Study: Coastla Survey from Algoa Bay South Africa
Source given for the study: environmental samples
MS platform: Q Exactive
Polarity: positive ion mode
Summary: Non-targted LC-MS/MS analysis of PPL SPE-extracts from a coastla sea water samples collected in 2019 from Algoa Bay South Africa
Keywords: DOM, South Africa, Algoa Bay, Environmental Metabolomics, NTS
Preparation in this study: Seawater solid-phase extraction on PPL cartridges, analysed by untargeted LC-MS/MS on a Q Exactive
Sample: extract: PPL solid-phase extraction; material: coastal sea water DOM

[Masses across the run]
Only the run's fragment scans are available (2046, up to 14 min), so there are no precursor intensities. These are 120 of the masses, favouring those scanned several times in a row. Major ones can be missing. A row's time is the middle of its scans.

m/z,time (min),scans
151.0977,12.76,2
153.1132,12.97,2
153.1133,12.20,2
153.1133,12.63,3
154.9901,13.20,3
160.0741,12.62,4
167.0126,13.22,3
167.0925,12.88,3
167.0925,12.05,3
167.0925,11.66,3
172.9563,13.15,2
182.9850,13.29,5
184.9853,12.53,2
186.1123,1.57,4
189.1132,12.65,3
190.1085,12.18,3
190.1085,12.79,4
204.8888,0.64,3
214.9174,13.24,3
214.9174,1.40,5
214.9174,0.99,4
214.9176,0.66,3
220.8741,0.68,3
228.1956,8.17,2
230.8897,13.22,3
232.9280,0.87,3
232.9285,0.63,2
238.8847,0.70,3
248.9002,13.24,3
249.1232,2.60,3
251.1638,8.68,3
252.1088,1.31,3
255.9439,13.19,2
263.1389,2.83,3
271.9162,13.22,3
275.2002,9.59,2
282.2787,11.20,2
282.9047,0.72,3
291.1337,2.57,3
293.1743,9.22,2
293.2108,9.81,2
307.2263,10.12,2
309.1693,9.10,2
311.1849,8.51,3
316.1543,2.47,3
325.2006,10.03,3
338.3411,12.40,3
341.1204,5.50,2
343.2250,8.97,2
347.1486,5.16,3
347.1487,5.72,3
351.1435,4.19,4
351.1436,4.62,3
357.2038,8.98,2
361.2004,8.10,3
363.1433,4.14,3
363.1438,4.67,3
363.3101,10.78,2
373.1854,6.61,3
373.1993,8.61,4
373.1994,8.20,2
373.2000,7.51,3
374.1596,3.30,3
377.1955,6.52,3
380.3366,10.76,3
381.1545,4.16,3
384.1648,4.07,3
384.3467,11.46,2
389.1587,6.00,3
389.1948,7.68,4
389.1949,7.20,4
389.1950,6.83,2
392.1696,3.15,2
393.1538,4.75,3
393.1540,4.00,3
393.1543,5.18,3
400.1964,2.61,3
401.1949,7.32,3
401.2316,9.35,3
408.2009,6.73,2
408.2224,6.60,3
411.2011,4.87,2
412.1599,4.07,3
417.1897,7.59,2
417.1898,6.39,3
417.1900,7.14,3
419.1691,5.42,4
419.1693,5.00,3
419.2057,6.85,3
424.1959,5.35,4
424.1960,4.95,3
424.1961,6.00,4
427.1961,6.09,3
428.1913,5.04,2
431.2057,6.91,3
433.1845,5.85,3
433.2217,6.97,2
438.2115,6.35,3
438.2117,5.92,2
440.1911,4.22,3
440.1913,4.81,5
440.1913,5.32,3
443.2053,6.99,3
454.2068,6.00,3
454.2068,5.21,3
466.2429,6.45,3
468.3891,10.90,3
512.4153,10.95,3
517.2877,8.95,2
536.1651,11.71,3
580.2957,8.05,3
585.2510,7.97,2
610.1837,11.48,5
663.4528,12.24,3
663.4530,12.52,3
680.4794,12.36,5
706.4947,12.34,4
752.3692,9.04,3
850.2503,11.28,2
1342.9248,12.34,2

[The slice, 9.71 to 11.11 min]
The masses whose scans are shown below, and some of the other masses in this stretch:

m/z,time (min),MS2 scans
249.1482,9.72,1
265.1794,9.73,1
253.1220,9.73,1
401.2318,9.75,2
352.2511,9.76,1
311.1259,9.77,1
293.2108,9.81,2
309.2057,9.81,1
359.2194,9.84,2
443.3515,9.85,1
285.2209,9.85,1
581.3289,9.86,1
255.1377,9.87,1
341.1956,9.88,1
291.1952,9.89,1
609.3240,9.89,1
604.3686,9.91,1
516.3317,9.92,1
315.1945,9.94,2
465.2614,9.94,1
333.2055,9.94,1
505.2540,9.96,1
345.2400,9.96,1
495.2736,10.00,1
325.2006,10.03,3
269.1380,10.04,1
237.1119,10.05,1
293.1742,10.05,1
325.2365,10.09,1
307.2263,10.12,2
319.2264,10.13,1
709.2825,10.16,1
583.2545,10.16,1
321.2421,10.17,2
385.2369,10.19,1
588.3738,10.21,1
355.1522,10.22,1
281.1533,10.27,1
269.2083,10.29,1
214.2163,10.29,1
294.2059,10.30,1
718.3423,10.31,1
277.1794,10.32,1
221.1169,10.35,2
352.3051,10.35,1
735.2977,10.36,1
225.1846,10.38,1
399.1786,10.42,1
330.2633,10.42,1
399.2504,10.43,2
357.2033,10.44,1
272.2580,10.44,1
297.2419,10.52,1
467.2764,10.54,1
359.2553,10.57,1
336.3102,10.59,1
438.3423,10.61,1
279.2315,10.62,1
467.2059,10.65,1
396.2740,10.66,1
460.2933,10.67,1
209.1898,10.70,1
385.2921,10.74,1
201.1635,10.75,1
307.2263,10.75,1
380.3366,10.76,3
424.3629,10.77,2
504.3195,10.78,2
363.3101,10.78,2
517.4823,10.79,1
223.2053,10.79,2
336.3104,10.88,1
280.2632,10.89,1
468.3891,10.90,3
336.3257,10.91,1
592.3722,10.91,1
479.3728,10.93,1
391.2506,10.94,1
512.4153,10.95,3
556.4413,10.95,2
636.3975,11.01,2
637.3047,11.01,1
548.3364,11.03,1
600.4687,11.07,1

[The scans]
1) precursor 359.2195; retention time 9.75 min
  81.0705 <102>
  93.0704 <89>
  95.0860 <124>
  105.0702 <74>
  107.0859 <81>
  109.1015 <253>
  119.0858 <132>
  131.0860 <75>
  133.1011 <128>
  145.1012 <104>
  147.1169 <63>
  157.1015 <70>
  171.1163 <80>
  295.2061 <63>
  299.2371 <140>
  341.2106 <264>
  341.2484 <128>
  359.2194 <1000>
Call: Neutral losses: H2O to 341.2106. Small ions: 157.1015 C12H13+, 147.1169 C11H15+, 145.1012 C11H13+, 133.1011 C10H13+, 131.0860 C10H11+, 119.0858 C9H11+, 109.1015 C8H13+, 107.0859 C8H11+, 105.0702 C8H9+, 95.0860 C7H11+, 93.0704 C7H9+, 81.0705 C6H9+.

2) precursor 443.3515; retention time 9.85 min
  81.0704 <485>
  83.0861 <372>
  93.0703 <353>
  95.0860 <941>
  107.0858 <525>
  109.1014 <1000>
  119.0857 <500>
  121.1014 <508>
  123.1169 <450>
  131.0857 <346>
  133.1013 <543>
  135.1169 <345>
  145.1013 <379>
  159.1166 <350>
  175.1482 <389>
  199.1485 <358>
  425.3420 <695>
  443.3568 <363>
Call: Ion formula C29H47O3+; adduct and structure open. (p = 0.99).
Annotated peaks:
  81.0704 = C6H9+
  83.0861 = C6H11+
  93.0703 = C7H9+
  95.0860 = C7H11+
  107.0858 = C8H11+
  109.1014 = C8H13+
  119.0857 = C9H11+
  121.1014 = C9H13+
  123.1169 = C9H15+
  131.0857 = C10H11+
  133.1013 = C10H13+
  135.1169 = C10H15+
  145.1013 = C11H13+
  159.1166 = C12H15+
  175.1482 = C13H19+
  199.1485 = C15H19+
  425.3420 = C29H45O2+ (H2O lost)
  443.3568 = C29H47O3+ (precursor)

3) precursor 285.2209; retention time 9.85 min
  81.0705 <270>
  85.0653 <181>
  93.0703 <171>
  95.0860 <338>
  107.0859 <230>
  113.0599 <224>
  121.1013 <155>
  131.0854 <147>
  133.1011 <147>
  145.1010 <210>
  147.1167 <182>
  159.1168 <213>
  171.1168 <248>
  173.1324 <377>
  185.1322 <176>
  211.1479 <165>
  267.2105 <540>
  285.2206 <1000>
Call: Ion formula C20H29O+; adduct and structure open. (p = 1.00).
Annotated peaks:
  81.0705 = C6H9+
  85.0653 = C5H9O+
  93.0703 = C7H9+ (C13H20O lost)
  95.0860 = C7H11+ (C13H18O lost)
  107.0859 = C8H11+ (C12H18O lost)
  121.1013 = C9H13+ (C11H16O lost)
  131.0854 = C10H11+ (C10H18O lost)
  133.1011 = C10H13+ (C10H16O lost)
  145.1010 = C11H13+ (C9H16O lost)
  147.1167 = C11H15+ (C9H14O lost)
  159.1168 = C12H15+ (C8H14O lost)
  171.1168 = C13H15+ (C7H14O lost)
  173.1324 = C13H17+ (C7H12O lost)
  185.1322 = C14H17+ (C6H12O lost)
  211.1479 = C16H19+ (C4H10O lost)
  267.2105 = C20H27+ (H2O lost)
  285.2206 = C20H29O+ (precursor)

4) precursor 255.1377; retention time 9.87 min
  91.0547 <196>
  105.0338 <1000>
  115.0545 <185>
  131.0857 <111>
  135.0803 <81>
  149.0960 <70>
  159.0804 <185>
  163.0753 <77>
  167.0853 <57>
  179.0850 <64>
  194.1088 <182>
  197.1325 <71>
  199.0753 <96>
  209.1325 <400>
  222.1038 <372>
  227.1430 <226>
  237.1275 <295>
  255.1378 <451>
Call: Ion formula C17H19O2+; adduct and structure open. (p = 1.00).
Annotated peaks:
  91.0547 = C7H7+ (C10H12O2 lost)
  105.0338 = C7H5O+ (C10H14O lost)
  115.0545 = C9H7+ (C8H12O2 lost)
  131.0857 = C10H11+ (C7H8O2 lost)
  149.0960 = C10H13O+ (C7H6O lost)
  159.0804 = C11H11O+ (C6H8O lost)
  163.0753 = C10H11O2+ (C7H8 lost)
  167.0853 = C13H11+ (C4H8O2 lost)
  179.0850 = C14H11+ (C3H8O2 lost)
  194.1088 = C15H14+•
  197.1325 = C15H17+ (C2H2O2 lost)
  199.0753 = C13H11O2+ (C4H8 lost)
  209.1325 = C16H17+ (CH2O2 lost)
  222.1038 = C16H14O+•
  227.1430 = C16H19O+ (CO lost)
  237.1275 = C17H17O+ (H2O lost)
  255.1378 = C17H19O2+ (precursor)

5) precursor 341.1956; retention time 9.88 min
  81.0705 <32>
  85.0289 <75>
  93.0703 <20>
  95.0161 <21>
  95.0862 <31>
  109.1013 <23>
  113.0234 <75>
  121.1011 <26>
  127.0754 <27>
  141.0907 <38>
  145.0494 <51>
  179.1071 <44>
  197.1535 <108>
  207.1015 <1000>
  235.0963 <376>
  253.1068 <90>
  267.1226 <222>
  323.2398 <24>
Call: C18H29O6+; most likely C18H28O6 as [M+H]+. No structure assigned. (p = 0.89).
Annotated peaks:
  85.0289 = C4H5O2+
  113.0234 = C5H5O3+
  145.0494 = C6H9O4+ (C12H20O2 lost)
  179.1071 = C11H15O2+ (C7H14O4 lost)
  197.1535 = C12H21O2+ (C6H8O4 lost)
  207.1015 = C12H15O3+ (C6H14O3 lost)
  253.1068 = C13H17O5+ (C5H12O lost)
  267.1226 = C14H19O5+ (C4H10O lost)

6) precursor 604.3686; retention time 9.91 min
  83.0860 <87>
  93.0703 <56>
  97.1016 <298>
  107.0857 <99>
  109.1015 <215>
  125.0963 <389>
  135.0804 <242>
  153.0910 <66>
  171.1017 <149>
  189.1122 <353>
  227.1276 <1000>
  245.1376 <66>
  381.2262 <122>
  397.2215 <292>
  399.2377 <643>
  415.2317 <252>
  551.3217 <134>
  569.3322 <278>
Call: Tentative composition C30H54NO11+.
Annotated peaks:
  83.0860 = C6H11+
  93.0703 = C7H9+
  97.1016 = C7H13+
  107.0857 = C8H11+
  109.1015 = C8H13+
  125.0963 = C8H13O+
  153.0910 = C9H13O2+
  171.1017 = C9H15O3+
  189.1122 = C9H17O4+
  227.1276 = C12H19O4+
  399.2377 = C21H35O7+
  551.3217 = C30H47O9+ (2 H2O + NH3 lost)
  569.3322 = C30H49O10+ (H2O + NH3 lost)

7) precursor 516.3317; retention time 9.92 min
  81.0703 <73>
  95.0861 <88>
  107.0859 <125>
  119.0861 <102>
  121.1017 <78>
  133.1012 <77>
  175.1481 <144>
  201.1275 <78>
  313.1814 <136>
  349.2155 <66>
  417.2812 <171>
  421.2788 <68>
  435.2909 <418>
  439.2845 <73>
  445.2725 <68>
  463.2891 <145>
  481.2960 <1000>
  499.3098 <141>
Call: C30H46NO6+; most likely C30H42O6 as [M+NH4]+. No structure assigned. (p = 0.95).
Annotated peaks:
  81.0703 = C6H9+
  95.0861 = C7H11+
  107.0859 = C8H11+
  119.0861 = C9H11+
  121.1017 = C9H13+
  133.1012 = C10H13+
  175.1481 = C13H19+
  201.1275 = C14H17O+
  313.1814 = C20H25O3+
  435.2909 = C29H39O3+
  439.2845 = C28H39O4+ (C2H7NO2 lost)
  481.2960 = C30H41O5+ (H2O + NH3 lost)

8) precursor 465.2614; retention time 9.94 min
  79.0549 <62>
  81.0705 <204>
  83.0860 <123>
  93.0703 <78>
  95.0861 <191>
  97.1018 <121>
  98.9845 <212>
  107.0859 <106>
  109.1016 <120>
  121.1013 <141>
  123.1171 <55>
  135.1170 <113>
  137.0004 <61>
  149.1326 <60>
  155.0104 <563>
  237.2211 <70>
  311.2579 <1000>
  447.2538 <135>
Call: Tentative composition C22H42O8P+. (p = 0.81).
Annotated peaks:
  79.0549 = C6H7+
  81.0705 = C6H9+
  83.0860 = C6H11+
  93.0703 = C7H9+
  95.0861 = C7H11+
  97.1018 = C7H13+
  98.9845 = H4O4P+
  107.0859 = C8H11+
  109.1016 = C8H13+
  121.1013 = C9H13+
  123.1171 = C9H15+
  135.1170 = C10H15+
  137.0004 = C3H6O4P+
  149.1326 = C11H17+
  155.0104 = C3H8O5P+
  237.2211 = C16H29O+
  311.2579 = C19H35O3+ (C3H7O5P lost)

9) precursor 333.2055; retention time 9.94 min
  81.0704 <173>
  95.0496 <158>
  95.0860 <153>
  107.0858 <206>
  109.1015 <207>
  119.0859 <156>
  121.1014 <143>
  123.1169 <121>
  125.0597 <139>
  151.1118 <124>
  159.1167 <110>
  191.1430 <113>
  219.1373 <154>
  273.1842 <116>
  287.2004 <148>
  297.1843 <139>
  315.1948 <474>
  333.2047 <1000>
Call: Ion formula C20H29O4+; adduct and structure open. (p = 1.00).
Annotated peaks:
  81.0704 = C6H9+
  95.0496 = C6H7O+
  95.0860 = C7H11+
  107.0858 = C8H11+
  109.1015 = C8H13+
  119.0859 = C9H11+
  121.1014 = C9H13+
  123.1169 = C9H15+
  125.0597 = C7H9O2+
  151.1118 = C10H15O+ (C10H14O3 lost)
  159.1167 = C12H15+ (C8H14O4 lost)
  191.1430 = C13H19O+ (C7H10O3 lost)
  287.2004 = C19H27O2+ (CH2O2 lost)
  333.2047 = C20H29O4+ (precursor)
Structure candidates for C20H28O4 [M+H]+, most likely first:
  Marrubiin, CC1CC2OC(=O)C3(C)CCCC(C)(C23)C1(O)CCc1ccoc1: 0.16
  pinusolidic acid, C=C1CCC2C(C)(C(=O)O)CCCC2(C)C1CCC1=CCOC1=O: 0.10
  CC1=C(C=O)CC2C1(C)CCC(C)C2(C)CCC(C=O)=CC(=O)O: 0.03
  Premarrubiin, CC1CC2OC(=O)C3(C)CCCC(C)(C23)C12CCC1(C=CCO1)O2: 0.03
  none of these: 0.68

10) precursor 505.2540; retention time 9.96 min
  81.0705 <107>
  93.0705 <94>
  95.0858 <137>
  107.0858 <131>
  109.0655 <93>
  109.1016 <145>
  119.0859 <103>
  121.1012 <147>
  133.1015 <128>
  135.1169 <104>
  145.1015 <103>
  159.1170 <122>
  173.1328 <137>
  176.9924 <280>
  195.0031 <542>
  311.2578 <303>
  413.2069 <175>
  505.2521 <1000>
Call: C22H43NaO9P+; most likely C22H43O9P as [M+Na]+. No structure assigned. (p = 0.97). Class: Glycerophospholipids.
Annotated peaks:
  81.0705 = C6H9+
  93.0705 = C7H9+
  95.0858 = C7H11+
  107.0858 = C8H11+
  109.0655 = C7H9O+
  109.1016 = C8H13+
  119.0859 = C9H11+
  121.1012 = C9H13+
  133.1015 = C10H13+
  135.1169 = C10H15+
  145.1015 = C11H13+
  159.1170 = C12H15+
  173.1328 = C13H17+
  176.9924 = C3H7NaO5P+
  195.0031 = C3H9NaO6P+
  311.2578 = C19H35O3+ (C3H8NaO6P lost)
  413.2069 = C19H35NaO6P+ (C3H8O3 lost)
  505.2521 = C22H43NaO9P+ (precursor)

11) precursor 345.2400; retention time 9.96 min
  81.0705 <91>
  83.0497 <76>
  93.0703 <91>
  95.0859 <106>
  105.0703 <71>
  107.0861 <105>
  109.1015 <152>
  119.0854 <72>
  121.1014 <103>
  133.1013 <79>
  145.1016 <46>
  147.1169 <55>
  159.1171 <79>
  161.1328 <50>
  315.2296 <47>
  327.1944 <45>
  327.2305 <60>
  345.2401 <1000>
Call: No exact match. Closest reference: FA 20:3 ([M+Na]+ 329.2451), shifted by +15.9949 (+O). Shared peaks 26, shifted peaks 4. Formula C20H34O3, [M+Na]+. The link is tentative.
Annotated peaks:
  81.0705 = C6H9+
  83.0497 = C5H7O+
  93.0703 = C7H9+
  95.0859 = C7H11+
  105.0703 = C8H9+
  107.0861 = C8H11+
  109.1015 = C8H13+
  119.0854 = C9H11+
  121.1014 = C9H13+
  133.1013 = C10H13+
  145.1016 = C11H13+
  147.1169 = C11H15+ (C9H19NaO3 lost)
  159.1171 = C12H15+
  161.1328 = C12H17+ (C8H17NaO3 lost)
  327.2305 = C20H32NaO2+ (H2O lost)
  345.2401 = C20H34NaO3+ (precursor)

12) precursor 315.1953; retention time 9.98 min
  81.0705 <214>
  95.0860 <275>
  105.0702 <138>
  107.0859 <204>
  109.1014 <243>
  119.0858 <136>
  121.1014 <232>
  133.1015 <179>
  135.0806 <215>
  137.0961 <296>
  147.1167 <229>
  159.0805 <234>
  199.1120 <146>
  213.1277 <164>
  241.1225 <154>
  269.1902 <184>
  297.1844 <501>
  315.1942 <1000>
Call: Neutral losses: CH2O2 to 269.1902. Small ions: 159.0805 C11H11O+, 147.1167 C11H15+, 137.0961 C9H13O+, 133.1015 C10H13+, 121.1014 C9H13+, 119.0858 C9H11+, 109.1014 C8H13+, 107.0859 C8H11+, 105.0702 C8H9+, 95.0860 C7H11+, 81.0705 C6H9+.

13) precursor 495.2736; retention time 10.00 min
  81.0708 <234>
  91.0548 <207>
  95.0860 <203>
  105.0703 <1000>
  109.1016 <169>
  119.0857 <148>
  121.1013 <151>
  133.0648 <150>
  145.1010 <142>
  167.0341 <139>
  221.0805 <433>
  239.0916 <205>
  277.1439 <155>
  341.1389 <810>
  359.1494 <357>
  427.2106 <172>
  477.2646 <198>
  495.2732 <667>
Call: Ion formula C30H39O6+; adduct and structure open. (p = 0.97).
Annotated peaks:
  81.0708 = C6H9+
  91.0548 = C7H7+
  95.0860 = C7H11+
  105.0703 = C8H9+
  109.1016 = C8H13+
  119.0857 = C9H11+
  121.1013 = C9H13+
  133.0648 = C9H9O+
  145.1010 = C11H13+
  167.0341 = C8H7O4+
  221.0805 = C12H13O4+
  239.0916 = C12H15O5+
  277.1439 = C16H21O4+
  341.1389 = C20H21O5+ (C10H18O lost)
  359.1494 = C20H23O6+ (C10H16 lost)
  477.2646 = C30H37O5+ (H2O lost)
  495.2732 = C30H39O6+ (precursor)

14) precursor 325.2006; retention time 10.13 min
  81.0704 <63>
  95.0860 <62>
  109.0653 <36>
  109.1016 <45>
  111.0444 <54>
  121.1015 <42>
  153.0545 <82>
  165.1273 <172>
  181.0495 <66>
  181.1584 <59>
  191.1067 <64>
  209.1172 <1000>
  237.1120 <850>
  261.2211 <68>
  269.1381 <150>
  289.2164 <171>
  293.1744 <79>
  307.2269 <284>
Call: Tentative composition C18H29O5+. (p = 0.54).
Annotated peaks:
  81.0704 = C6H9+
  95.0860 = C7H11+
  109.1016 = C8H13+
  111.0444 = C6H7O2+
  121.1015 = C9H13+
  153.0545 = C8H9O3+ (C10H20O2 lost)
  165.1273 = C11H17O+ (C7H12O4 lost)
  181.0495 = C9H9O4+ (C9H20O lost)
  181.1584 = C12H21O+ (C6H8O4 lost)
  191.1067 = C12H15O2+ (C6H14O3 lost)
  209.1172 = C12H17O3+ (C6H12O2 lost)
  237.1120 = C13H17O4+ (C5H12O lost)
  269.1381 = C14H21O5+ (C4H8 lost)
  293.1744 = C17H25O4+ (CH4O lost)

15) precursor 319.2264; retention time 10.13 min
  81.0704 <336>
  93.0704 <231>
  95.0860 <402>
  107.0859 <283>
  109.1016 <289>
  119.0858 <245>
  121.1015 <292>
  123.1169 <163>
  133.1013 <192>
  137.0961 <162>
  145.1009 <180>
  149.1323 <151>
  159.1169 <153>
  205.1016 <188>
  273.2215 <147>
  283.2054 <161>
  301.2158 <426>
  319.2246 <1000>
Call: Ion formula C20H31O3+; adduct and structure open. (p = 1.00).
Annotated peaks:
  81.0704 = C6H9+
  93.0704 = C7H9+
  95.0860 = C7H11+
  107.0859 = C8H11+
  109.1016 = C8H13+
  119.0858 = C9H11+
  121.1015 = C9H13+ (C11H18O3 lost)
  123.1169 = C9H15+ (C11H16O3 lost)
  133.1013 = C10H13+ (C10H18O3 lost)
  137.0961 = C9H13O+ (C11H18O2 lost)
  145.1009 = C11H13+ (C9H18O3 lost)
  149.1323 = C11H17+ (C9H14O3 lost)
  159.1169 = C12H15+ (C8H16O3 lost)
  273.2215 = C19H29O+ (CH2O2 lost)
  283.2054 = C20H27O+ (2 H2O lost)
  319.2246 = C20H31O3+ (precursor)

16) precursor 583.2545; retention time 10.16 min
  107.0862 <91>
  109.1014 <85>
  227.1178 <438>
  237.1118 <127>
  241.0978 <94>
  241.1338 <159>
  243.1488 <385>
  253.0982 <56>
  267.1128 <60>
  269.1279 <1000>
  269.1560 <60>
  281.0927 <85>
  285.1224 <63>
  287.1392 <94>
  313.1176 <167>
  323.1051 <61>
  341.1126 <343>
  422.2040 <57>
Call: C33H35N4O6+; most likely C33H34N4O6 as [M+H]+. No structure assigned.

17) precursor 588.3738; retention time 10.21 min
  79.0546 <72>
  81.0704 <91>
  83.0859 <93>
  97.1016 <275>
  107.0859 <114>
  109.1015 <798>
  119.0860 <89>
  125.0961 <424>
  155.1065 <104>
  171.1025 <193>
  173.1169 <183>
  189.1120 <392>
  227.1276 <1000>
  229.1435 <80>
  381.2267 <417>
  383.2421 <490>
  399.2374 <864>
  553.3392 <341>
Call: Tentative composition C30H54NO10+.
Annotated peaks:
  79.0546 = C6H7+
  81.0704 = C6H9+
  83.0859 = C6H11+
  97.1016 = C7H13+
  107.0859 = C8H11+
  109.1015 = C8H13+
  119.0860 = C9H11+
  125.0961 = C8H13O+
  155.1065 = C9H15O2+
  171.1025 = C9H15O3+
  173.1169 = C9H17O3+
  189.1120 = C9H17O4+
  227.1276 = C12H19O4+
  229.1435 = C12H21O4+
  399.2374 = C21H35O7+ (C9H19NO3 lost)
  553.3392 = C30H49O9+ (H2O + NH3 lost)

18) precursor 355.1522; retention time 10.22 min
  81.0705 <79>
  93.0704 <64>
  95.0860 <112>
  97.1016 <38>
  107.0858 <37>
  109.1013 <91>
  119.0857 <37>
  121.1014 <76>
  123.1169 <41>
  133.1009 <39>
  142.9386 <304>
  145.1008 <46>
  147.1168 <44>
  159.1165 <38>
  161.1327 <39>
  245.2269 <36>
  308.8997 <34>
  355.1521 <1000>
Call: Small ions: 161.1327 C12H17+, 147.1168 C11H15+, 123.1169 C9H15+, 121.1014 C9H13+, 119.0857 C9H11+, 109.1013 C8H13+, 107.0858 C8H11+, 97.1016 C7H13+, 95.0860 C7H11+, 93.0704 C7H9+, 81.0705 C6H9+.

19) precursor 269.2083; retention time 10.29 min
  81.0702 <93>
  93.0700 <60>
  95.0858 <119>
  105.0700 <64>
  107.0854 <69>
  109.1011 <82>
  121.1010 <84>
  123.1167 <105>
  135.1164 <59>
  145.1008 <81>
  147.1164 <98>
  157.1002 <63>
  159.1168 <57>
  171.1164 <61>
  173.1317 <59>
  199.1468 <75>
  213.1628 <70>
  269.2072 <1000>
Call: Unknown.

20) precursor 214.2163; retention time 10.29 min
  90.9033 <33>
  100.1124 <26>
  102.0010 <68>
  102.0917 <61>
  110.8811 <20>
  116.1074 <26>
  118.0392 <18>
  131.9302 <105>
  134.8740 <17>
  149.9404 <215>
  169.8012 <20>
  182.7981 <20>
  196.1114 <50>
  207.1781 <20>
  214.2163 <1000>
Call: Tentative composition C13H28NO+.

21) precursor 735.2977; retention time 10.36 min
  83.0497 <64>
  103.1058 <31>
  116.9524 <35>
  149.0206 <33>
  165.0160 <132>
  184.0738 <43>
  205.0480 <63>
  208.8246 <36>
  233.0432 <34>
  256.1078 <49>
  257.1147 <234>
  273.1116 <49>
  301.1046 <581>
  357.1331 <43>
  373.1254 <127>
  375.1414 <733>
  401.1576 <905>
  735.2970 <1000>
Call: C38H48NaO13+; most likely C38H48O13 as [M+Na]+. No structure assigned. This ion alone may not settle the call. (p = 0.89).
Annotated peaks:
  83.0497 = C5H7O+
  165.0160 = C6H6NaO4+
  205.0480 = C9H10NaO4+
  257.1147 = C14H18NaO3+
  301.1046 = C15H18NaO5+
  357.1331 = C20H21O6+
  373.1254 = C18H22NaO7+
  375.1414 = C18H24NaO7+
  401.1576 = C20H26NaO7+
  735.2970 = C38H48NaO13+ (precursor)

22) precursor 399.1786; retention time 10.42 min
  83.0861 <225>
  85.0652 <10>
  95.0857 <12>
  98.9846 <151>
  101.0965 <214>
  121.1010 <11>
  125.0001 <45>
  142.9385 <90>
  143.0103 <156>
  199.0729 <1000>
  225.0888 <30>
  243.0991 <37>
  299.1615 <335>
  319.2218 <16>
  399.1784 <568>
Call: Small ions: 101.0965 C6H13O+, 83.0861 C6H11+.

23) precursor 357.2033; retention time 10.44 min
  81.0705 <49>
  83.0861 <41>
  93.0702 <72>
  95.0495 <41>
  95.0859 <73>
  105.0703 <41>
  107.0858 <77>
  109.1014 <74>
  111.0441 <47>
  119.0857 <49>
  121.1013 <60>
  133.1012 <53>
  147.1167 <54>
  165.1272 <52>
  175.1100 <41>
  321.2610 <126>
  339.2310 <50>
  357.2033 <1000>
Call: C20H30NaO4+; most likely C20H30O4 as [M+Na]+. No structure assigned. (p = 0.79).
Annotated peaks:
  81.0705 = C6H9+
  83.0861 = C6H11+
  93.0702 = C7H9+
  95.0495 = C6H7O+
  95.0859 = C7H11+
  105.0703 = C8H9+
  107.0858 = C8H11+
  109.1014 = C8H13+
  111.0441 = C6H7O2+
  119.0857 = C9H11+
  121.1013 = C9H13+
  133.1012 = C10H13+
  147.1167 = C11H15+
  165.1272 = C11H17O+ (C9H13NaO3 lost)
  175.1100 = C10H16NaO+ (C10H14O3 lost)
  357.2033 = C20H30NaO4+ (precursor)

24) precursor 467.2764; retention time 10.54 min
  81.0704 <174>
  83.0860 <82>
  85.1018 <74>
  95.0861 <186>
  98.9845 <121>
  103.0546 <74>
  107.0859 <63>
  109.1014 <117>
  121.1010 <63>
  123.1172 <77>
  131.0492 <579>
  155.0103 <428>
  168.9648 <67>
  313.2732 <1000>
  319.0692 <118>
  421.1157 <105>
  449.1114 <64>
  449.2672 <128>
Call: Tentative composition C22H44O8P+. (p = 0.81). Class: Glycerophospholipids.
Annotated peaks:
  81.0704 = C6H9+
  83.0860 = C6H11+
  85.1018 = C6H13+
  95.0861 = C7H11+
  98.9845 = H4O4P+
  103.0546 = C8H7+
  107.0859 = C8H11+
  109.1014 = C8H13+
  121.1010 = C9H13+
  123.1172 = C9H15+
  131.0492 = C9H7O+
  155.0103 = C3H8O5P+
  449.2672 = C22H42O7P+ (H2O lost)

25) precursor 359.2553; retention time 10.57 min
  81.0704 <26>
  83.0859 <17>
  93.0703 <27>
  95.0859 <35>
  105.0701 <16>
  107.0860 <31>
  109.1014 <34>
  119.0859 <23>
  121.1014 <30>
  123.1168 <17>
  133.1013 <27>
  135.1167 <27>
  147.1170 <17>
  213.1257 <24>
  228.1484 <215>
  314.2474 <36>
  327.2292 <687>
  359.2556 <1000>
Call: C21H36NaO3+; most likely C21H36O3 as [M+Na]+. No structure assigned. (p = 0.88). Class: Prenol lipids.
Annotated peaks:
  95.0859 = C7H11+
  107.0860 = C8H11+
  109.1014 = C8H13+
  121.1014 = C9H13+
  228.1484 = C14H21NaO+•
  327.2292 = C20H32NaO2+ (CH4O lost)
  359.2556 = C21H36NaO3+ (precursor)

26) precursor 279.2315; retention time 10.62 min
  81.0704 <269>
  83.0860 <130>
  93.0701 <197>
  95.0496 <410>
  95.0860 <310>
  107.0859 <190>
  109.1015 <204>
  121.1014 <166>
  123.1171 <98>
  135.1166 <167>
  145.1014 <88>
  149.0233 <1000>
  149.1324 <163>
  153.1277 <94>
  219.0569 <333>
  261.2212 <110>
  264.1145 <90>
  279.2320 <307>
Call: Ion formula C18H31O2+; adduct and structure open. (p = 1.00).
Annotated peaks:
  81.0704 = C6H9+ (C12H22O2 lost)
  83.0860 = C6H11+ (C12H20O2 lost)
  93.0701 = C7H9+ (C11H22O2 lost)
  95.0496 = C6H7O+ (C12H24O lost)
  95.0860 = C7H11+ (C11H20O2 lost)
  107.0859 = C8H11+ (C10H20O2 lost)
  109.1015 = C8H13+ (C10H18O2 lost)
  121.1014 = C9H13+ (C9H18O2 lost)
  123.1171 = C9H15+ (C9H16O2 lost)
  135.1166 = C10H15+ (C8H16O2 lost)
  145.1014 = C11H13+
  149.1324 = C11H17+ (C7H14O2 lost)
  153.1277 = C10H17O+ (C8H14O lost)
  261.2212 = C18H29O+ (H2O lost)
  279.2320 = C18H31O2+ (precursor)

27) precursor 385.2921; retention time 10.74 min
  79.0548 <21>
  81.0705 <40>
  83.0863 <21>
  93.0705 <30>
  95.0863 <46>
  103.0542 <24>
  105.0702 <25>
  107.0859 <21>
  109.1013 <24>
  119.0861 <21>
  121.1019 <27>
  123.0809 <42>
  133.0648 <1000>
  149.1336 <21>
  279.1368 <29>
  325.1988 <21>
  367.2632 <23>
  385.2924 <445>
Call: Ion formula C20H42NaO5+; adduct and structure open. This ion alone may not settle the call.

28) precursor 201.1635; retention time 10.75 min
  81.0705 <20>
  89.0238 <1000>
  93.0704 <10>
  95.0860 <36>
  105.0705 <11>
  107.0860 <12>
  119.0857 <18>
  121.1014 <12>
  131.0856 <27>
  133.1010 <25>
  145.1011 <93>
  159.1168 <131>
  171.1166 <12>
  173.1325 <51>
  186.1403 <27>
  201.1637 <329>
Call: Ion formula C15H21+; adduct and structure open. Much of the strong signal is not assigned to this ion.

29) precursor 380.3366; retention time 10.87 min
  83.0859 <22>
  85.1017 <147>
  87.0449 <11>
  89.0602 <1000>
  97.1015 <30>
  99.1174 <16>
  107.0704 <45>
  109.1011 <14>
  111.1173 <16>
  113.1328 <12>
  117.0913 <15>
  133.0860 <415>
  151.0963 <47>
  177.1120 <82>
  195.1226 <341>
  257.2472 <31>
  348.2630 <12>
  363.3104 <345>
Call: Likely 3,6,9,12-Tetraoxatetracosan-1-ol, CCCCCCCCCCCCOCCOCCOCCOCCO or a close isomer (C20H42O5, [M+NH4]+). (p = 0.83). Class: Organooxygen compounds.
Annotated peaks:
  85.1017 = C6H13+
  107.0704 = C4H11O3+
  151.0963 = C6H15O4+
  195.1226 = C8H19O5+ (C12H27N lost)
  363.3104 = C20H43O5+ (NH3 lost)

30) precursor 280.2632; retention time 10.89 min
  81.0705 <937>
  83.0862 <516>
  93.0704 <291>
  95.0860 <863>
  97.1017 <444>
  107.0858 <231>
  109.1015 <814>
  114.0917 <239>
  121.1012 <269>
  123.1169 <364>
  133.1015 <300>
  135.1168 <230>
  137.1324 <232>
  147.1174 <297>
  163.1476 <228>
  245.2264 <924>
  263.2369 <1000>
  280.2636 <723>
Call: Tentatively the lipid FA 18:2 amide (C18H33NO, [M+H]+). (p = 0.65).
Annotated peaks:
  81.0705 = C6H9+ (C12H25NO lost)
  83.0862 = C6H11+ (C12H23NO lost)
  93.0704 = C7H9+ (C11H25NO lost)
  95.0860 = C7H11+ (C11H23NO lost)
  97.1017 = C7H13+ (C11H21NO lost)
  107.0858 = C8H11+ (C10H23NO lost)
  109.1015 = C8H13+ (C10H21NO lost)
  114.0917 = C6H12NO+ (C12H22 lost)
  121.1012 = C9H13+ (C9H21NO lost)
  123.1169 = C9H15+ (C9H19NO lost)
  133.1015 = C10H13+
  135.1168 = C10H15+ (C8H19NO lost)
  137.1324 = C10H17+ (C8H17NO lost)
  147.1174 = C11H15+
  163.1476 = C12H19+ (C6H15NO lost)
  245.2264 = C18H29+ (H2O + NH3 lost)
  263.2369 = C18H31O+ (NH3 lost)
  280.2636 = C18H34NO+ (precursor)

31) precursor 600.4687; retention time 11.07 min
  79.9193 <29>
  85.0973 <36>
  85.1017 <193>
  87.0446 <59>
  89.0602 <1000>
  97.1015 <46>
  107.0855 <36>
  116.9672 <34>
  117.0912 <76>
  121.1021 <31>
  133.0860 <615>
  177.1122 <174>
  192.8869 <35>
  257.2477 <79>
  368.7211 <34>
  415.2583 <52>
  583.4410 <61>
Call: Likely Polidocanol, CCCCCCCCCCCCOCCOCCOCCOCCOCCOCCOCCOCCOCCO or a close isomer (C30H62O10, [M+NH4]+). (p = 0.85). Class: Organooxygen compounds.
Annotated peaks:
  85.1017 = C6H13+
  87.0446 = C4H7O2+
  89.0602 = C4H9O2+
  97.1015 = C7H13+
  117.0912 = C6H13O2+
  133.0860 = C6H13O3+
  177.1122 = C8H17O4+
  257.2477 = C16H33O2+
  583.4410 = C30H63O10+ (NH3 lost)

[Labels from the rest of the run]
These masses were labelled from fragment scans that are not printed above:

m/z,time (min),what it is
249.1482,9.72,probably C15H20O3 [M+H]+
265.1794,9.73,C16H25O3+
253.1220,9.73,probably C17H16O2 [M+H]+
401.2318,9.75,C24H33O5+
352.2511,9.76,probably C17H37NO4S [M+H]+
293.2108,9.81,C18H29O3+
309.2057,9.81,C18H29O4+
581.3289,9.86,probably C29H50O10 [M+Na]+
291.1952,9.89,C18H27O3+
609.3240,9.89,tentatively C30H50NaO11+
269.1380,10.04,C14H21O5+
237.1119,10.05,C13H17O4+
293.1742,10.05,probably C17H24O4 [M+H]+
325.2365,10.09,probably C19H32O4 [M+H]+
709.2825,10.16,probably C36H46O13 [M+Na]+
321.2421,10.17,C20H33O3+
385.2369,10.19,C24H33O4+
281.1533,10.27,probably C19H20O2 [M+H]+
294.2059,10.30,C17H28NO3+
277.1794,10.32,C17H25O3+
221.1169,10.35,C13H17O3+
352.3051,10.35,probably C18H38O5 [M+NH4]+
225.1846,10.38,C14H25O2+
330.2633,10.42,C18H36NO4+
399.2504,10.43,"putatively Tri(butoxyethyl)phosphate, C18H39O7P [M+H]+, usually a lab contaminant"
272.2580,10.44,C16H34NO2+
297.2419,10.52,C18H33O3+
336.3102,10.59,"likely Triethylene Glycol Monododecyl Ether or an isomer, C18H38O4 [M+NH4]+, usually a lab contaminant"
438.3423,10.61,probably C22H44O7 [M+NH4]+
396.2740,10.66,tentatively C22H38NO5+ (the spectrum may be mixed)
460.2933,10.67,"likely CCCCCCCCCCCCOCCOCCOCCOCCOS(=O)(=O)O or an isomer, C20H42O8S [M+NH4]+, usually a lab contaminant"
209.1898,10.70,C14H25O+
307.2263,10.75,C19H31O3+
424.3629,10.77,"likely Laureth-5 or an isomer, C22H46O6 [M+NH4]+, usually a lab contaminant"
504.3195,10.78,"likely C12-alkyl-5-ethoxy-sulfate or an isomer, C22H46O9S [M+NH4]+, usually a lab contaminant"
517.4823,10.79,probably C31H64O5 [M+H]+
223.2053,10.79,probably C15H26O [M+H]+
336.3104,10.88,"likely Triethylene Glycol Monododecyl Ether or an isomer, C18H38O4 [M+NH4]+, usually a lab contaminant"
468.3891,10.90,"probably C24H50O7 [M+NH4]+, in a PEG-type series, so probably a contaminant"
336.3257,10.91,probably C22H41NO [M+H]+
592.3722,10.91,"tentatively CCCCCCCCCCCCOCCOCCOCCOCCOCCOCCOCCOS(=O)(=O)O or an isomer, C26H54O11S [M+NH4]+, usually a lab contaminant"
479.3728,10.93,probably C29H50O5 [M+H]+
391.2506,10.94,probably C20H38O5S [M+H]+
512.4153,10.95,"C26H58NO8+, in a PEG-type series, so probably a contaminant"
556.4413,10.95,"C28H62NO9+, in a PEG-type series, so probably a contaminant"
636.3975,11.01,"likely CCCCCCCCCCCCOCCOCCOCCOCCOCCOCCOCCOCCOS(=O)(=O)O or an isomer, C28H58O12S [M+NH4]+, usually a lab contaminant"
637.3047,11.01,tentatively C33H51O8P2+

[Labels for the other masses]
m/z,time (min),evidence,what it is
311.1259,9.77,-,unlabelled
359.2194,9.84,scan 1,unlabelled
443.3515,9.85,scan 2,C29H47O3+
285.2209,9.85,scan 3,C20H29O+
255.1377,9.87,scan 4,C17H19O2+
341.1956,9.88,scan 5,probably C18H28O6 [M+H]+
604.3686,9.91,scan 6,tentatively C30H54NO11+
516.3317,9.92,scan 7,probably C30H42O6 [M+NH4]+
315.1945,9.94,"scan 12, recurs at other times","unlabelled (perhaps background, or a peak's tail)"
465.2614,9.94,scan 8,tentatively C22H42O8P+
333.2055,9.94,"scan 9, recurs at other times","C20H29O4+ (perhaps background, or a peak's tail)"
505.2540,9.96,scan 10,probably C22H43O9P [M+Na]+
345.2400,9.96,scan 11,probably C20H34O3 [M+Na]+
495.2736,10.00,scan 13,C30H39O6+
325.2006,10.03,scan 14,tentatively C18H29O5+
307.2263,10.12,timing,probably [M+H-H2O]+ of the molecule that gives 325.2365 (C19H32O4)
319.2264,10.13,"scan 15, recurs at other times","C20H31O3+ (perhaps background, or a peak's tail)"
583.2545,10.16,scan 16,probably C33H34N4O6 [M+H]+
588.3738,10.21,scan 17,tentatively C30H54NO10+
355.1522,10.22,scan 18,unlabelled
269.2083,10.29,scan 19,unlabelled
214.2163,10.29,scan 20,tentatively C13H28NO+
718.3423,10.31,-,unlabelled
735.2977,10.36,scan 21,probably C38H48O13 [M+Na]+
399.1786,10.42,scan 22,unlabelled
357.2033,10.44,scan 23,probably C20H30O4 [M+Na]+
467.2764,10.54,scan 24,tentatively C22H44O8P+
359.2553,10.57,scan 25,probably C21H36O3 [M+Na]+
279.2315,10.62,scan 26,C18H31O2+
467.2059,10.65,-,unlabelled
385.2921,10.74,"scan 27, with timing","probably [M+Na]+ of the molecule that gives 380.3366 (likely 3,6,9,12-Tetraoxatetracosan-1-ol or an isomer), usually a lab contaminant"
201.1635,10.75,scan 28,probably C15H21+ (the spectrum may be mixed)
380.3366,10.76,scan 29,"likely 3,6,9,12-Tetraoxatetracosan-1-ol or an isomer, C20H42O5 [M+NH4]+, usually a lab contaminant"
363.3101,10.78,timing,"probably [M+H]+ of the molecule that gives 380.3366 (likely 3,6,9,12-Tetraoxatetracosan-1-ol or an isomer), usually a lab contaminant"
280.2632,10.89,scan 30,"tentatively FA 18:2 amide, C18H33NO [M+H]+"
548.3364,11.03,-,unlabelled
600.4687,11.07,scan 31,"likely Polidocanol or an isomer, C30H62O10 [M+NH4]+, usually a lab contaminant"

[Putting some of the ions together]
- At 10.09 min, 2 masses probably come from one molecule, C19H32O4: 325.2365 [M+H]+ and 307.2263 [M+H-H2O]+.
- At 10.76 min, 3 masses probably come from one molecule, likely 3,6,9,12-Tetraoxatetracosan-1-ol or an isomer (C20H42O5), usually a lab contaminant: 380.3366 [M+NH4]+, 363.3101 [M+H]+ and 385.2921 [M+Na]+.